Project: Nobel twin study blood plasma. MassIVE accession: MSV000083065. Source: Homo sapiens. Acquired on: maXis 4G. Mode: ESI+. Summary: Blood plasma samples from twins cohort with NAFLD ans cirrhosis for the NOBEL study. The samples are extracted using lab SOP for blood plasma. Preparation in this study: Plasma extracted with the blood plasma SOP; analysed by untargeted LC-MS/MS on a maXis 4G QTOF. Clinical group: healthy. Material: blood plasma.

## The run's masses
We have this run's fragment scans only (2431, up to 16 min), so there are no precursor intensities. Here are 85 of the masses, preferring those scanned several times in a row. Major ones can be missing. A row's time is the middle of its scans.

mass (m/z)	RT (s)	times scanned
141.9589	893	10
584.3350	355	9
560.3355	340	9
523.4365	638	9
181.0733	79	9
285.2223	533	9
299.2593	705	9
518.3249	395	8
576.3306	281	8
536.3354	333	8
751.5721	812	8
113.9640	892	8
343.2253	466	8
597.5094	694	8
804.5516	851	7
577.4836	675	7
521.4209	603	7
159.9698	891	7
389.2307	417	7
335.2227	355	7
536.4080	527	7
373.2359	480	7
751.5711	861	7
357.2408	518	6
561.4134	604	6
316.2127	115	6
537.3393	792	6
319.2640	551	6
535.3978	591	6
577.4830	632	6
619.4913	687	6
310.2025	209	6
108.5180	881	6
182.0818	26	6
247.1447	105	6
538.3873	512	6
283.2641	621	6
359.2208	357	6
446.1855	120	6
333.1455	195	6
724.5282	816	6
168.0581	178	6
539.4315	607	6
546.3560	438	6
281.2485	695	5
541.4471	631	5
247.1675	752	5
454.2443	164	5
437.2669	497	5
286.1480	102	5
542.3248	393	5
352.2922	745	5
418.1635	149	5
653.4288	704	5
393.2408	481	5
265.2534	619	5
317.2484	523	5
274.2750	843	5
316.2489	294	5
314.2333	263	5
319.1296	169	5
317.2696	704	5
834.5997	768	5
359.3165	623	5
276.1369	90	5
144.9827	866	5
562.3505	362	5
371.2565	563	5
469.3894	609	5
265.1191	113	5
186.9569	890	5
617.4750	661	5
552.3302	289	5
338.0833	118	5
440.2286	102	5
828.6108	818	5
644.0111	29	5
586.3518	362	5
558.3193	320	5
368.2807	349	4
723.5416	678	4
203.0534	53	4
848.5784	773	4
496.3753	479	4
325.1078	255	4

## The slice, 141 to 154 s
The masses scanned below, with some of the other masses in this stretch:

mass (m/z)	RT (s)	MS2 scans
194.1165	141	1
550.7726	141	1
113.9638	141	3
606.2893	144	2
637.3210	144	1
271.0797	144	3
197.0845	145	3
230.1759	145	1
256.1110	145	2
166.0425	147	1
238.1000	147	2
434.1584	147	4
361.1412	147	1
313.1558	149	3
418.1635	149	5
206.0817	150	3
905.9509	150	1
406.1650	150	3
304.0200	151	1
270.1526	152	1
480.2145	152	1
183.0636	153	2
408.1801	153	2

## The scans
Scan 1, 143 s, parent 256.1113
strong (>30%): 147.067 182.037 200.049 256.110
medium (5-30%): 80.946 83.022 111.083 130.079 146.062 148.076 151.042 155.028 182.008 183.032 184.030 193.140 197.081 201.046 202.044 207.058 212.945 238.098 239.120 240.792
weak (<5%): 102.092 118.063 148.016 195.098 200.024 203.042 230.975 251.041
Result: Best ion formula, uncertain: C13H19ClNO2+. This scan alone may not settle the call.

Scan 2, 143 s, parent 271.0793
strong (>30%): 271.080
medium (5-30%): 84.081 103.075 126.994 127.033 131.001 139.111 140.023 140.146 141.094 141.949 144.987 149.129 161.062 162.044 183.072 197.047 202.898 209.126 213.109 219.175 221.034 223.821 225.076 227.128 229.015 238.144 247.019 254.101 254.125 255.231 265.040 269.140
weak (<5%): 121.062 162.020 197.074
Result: Small ions: 84.081 C5H10N+. Formula: undetermined. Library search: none.

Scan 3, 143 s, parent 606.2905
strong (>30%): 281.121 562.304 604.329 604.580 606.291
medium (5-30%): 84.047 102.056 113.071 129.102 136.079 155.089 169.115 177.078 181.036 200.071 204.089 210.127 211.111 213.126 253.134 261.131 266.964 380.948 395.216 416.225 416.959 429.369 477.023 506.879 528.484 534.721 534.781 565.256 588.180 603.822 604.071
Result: Small ions: 113.071 C5H9N2O+, 102.056 C4H8NO2+. Formula: undetermined. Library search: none.

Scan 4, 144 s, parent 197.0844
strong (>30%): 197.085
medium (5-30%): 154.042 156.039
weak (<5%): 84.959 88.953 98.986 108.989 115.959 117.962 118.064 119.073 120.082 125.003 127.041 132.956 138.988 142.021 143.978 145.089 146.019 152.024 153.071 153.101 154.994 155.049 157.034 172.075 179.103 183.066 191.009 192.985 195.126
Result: Tentatively 1-(3-Chlorophenyl)piperazine, Clc1cccc(N2CCNCC2)c1 (C10H13ClN2, [M+H]+). Class: Diazinanes.
Possible structures for C10H13ClN2 [M+H]+ (probability): 56% 1-(3-Chlorophenyl)piperazine, Clc1cccc(N2CCNCC2)c1 | 19% Para-Chlorophenylpiperazine, Clc1ccc(N2CCNCC2)cc1 | 25% something else
Peak assignments: 197.085 precursor | 154.042 C8H9ClN+ (loss of C2H5N) | 120.082 C8H10N+ (loss of C2H4ClN) | 119.073 C8H9N+•

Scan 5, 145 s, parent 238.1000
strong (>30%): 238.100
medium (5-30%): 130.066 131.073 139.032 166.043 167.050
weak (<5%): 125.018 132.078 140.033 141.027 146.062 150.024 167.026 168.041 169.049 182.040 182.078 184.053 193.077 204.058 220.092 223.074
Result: Ion formula C13H17ClNO+; adduct and structure open. This scan alone may not settle the call.
Peak assignments: 238.100 precursor | 204.058 C12H11ClN+ | 193.077 C12H14Cl+ (loss of CH3NO) | 184.053 C9H11ClNO+ (loss of C4H6) | 167.050 C9H10ClN+• | 167.026 C9H8ClO+ (loss of C4H9N) | 166.043 C9H9ClN+ (loss of C4H8O) | 150.024 C9H7Cl+• | 139.032 C8H8Cl+ (loss of C5H9NO) | 131.073 C9H9N+•

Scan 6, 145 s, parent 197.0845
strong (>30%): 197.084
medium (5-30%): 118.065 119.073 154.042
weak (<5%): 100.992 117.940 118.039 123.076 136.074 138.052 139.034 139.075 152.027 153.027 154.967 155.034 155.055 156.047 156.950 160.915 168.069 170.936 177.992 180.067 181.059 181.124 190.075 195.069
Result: Tentatively 1-(3-Chlorophenyl)piperazine, Clc1cccc(N2CCNCC2)c1 (C10H13ClN2, [M+H]+).
Possible structures for C10H13ClN2 [M+H]+ (probability): 56% 1-(3-Chlorophenyl)piperazine, Clc1cccc(N2CCNCC2)c1 | 24% Para-Chlorophenylpiperazine, Clc1ccc(N2CCNCC2)cc1 | 20% something else
Peak assignments: 197.084 precursor | 154.042 C8H9ClN+ (loss of C2H5N) | 152.027 C8H7ClN+ (loss of C2H7N) | 119.073 C8H9N+• | 118.065 C8H8N+ (loss of C2H6ClN)

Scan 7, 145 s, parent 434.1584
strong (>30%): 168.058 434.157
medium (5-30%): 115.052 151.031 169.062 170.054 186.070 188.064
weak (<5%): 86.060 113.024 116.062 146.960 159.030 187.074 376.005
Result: Best ion formula, uncertain: C19H29ClNO8+. This scan alone may not settle the call.
Peak assignments: 434.157 precursor | 168.058 C9H11ClN+ | 151.031 C9H8Cl+ | 113.024 C5H5O3+ | 86.060 C4H8NO+

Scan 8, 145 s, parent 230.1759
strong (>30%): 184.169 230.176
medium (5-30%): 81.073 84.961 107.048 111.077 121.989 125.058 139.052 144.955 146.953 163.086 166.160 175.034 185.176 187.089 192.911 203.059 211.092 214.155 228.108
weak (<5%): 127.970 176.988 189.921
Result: C12H24NO3+; most likely C12H23NO3 as [M+H]+. No structure assigned.
Peak assignments: 230.176 precursor | 184.169 C11H22NO+ (loss of CH2O2) | 166.160 C11H20N+ (loss of CH2O2 + H2O)

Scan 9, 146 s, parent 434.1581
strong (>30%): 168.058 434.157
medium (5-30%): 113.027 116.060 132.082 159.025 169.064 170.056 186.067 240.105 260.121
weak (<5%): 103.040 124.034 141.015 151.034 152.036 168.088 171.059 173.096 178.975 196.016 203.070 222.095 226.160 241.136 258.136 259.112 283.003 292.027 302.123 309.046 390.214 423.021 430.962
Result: Best ion formula, uncertain: C19H29ClNO8+. This scan alone may not settle the call.
Peak assignments: 434.157 precursor | 302.123 C13H20NO7+ | 260.121 C16H19ClN+ | 241.136 C14H22ClO+ | 226.160 C16H20N+ | 203.070 C12H11O3+ | 196.016 C9H7ClNO2+ | 186.067 C12H10O2+• | 178.975 C5H4ClO5+ | 173.096 C12H13O+ | 168.088 C5H14NO5+ | 168.058 C9H11ClN+ | 152.036 C7H6NO3+ | 132.082 C9H10N+ | 103.040 C4H7O3+

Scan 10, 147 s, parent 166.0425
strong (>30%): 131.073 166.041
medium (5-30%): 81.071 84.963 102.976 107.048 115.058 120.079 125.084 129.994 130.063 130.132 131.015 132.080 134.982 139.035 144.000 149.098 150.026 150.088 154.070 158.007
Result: Best ion formula, uncertain: C9H9ClN+. May be an in-source fragment. Some main peaks are unassigned, so the spectrum may be mixed.

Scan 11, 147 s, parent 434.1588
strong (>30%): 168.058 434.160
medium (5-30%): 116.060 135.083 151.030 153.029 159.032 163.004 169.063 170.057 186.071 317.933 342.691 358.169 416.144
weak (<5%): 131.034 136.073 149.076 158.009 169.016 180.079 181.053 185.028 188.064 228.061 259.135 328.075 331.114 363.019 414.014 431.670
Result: Best ion formula, uncertain: C19H29ClNO8+. This scan alone may not settle the call.
Peak assignments: 434.160 precursor | 259.135 C16H19O3+ | 180.079 C7H15ClNO2+ | 168.058 C9H11ClN+ | 158.009 C5H4NO5+ | 131.034 C5H7O4+

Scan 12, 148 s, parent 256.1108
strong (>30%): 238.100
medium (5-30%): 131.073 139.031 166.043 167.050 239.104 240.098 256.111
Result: Level 2: Radafaxine | C13H18ClNO2 | [M+H]+ | CC1NC(C)(C)COC1(O)c1cccc(Cl)c1 The spectrum does not separate it from hydroxybupropion (CC(NC(C)(C)CO)C(=O)c1cccc(Cl)c1). Class: Organoheterocyclic compounds > Oxazinanes.
Peak assignments: 256.111 precursor | 238.100 C13H17ClNO+ (loss of H2O) | 166.043 C9H9ClN+ (loss of C4H10O2) | 139.031 C8H8Cl+

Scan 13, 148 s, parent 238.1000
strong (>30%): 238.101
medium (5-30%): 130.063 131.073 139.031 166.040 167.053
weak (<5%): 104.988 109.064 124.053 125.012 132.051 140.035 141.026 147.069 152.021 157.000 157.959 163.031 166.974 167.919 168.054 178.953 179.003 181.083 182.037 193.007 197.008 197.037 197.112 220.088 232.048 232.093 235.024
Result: Elutes with scan 12, and the two masses fit one molecule, C13H18ClNO2, as [M+H]+ there and [M+H-H2O]+ here. The ion is then C13H17ClNO+.

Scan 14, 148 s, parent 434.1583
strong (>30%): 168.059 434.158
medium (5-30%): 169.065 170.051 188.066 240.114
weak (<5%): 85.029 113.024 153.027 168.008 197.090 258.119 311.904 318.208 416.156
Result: Best ion formula, uncertain: C23H25NNaO6+.

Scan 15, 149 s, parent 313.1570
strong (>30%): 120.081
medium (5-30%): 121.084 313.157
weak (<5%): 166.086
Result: Tentatively Phe-Phe, NC(Cc1ccccc1)C(=O)NC(Cc1ccccc1)C(=O)O or a related isomer (C18H20N2O3, [M+H]+). This scan alone may not settle the call.
Peak assignments: 313.157 precursor | 166.086 C9H12NO2+ | 120.081 C8H10N+

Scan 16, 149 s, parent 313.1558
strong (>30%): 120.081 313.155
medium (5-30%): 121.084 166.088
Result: Phe-Phe, NC(Cc1ccccc1)C(=O)NC(Cc1ccccc1)C(=O)O or a close isomer (C18H20N2O3, [M+H]+). Class: Carboxylic acids and derivatives.
Possible structures for C18H20N2O3 [M+H]+ (probability): 48% Phe-Phe, NC(Cc1ccccc1)C(=O)NC(Cc1ccccc1)C(=O)O | 52% something else
Peak assignments: 313.155 precursor | 120.081 C8H10N+

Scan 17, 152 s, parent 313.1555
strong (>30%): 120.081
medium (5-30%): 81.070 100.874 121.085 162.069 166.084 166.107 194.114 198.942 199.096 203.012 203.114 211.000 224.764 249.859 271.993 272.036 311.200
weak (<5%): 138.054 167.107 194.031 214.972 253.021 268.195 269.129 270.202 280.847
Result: Tentatively Phe-Phe, NC(Cc1ccccc1)C(=O)NC(Cc1ccccc1)C(=O)O or a related isomer (C18H20N2O3, [M+H]+). Class: Carboxylic acids and derivatives.
Peak assignments: 269.129 C16H17N2O2+ (loss of C2H4O) | 167.107 C10H15O2+ | 120.081 C8H10N+ | 81.070 C6H9+

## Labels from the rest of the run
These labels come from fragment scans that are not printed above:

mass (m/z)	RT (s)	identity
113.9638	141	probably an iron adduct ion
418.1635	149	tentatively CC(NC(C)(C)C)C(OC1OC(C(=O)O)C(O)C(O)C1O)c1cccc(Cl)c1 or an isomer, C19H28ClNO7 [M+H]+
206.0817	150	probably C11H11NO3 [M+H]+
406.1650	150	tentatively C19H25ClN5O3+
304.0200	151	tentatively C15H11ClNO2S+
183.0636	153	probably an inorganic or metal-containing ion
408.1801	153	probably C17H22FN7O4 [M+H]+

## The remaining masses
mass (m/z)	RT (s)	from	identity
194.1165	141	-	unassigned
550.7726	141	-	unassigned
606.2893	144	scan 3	unassigned
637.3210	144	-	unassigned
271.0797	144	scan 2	unassigned
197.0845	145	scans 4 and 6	tentatively 1-(3-Chlorophenyl)piperazine, C10H13ClN2 [M+H]+
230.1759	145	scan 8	probably C12H23NO3 [M+H]+
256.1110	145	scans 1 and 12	putatively Radafaxine or an isomer, C13H18ClNO2 [M+H]+
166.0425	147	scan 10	tentatively C9H9ClN+ (the spectrum may be mixed)
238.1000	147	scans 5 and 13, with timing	probably [M+H-H2O]+ of the molecule that gives 256.1110 (putatively Radafaxine or an isomer)
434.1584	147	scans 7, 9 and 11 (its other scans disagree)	tentatively C19H29ClNO8+
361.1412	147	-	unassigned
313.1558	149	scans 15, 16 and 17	Phe-Phe or an isomer, C18H20N2O3 [M+H]+
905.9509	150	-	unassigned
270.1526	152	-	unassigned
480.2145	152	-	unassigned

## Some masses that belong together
- At 145 s, 2 masses probably come from one molecule, putatively Radafaxine or an isomer (C13H18ClNO2): 256.1110 [M+H]+ and 238.1000 [M+H-H2O]+.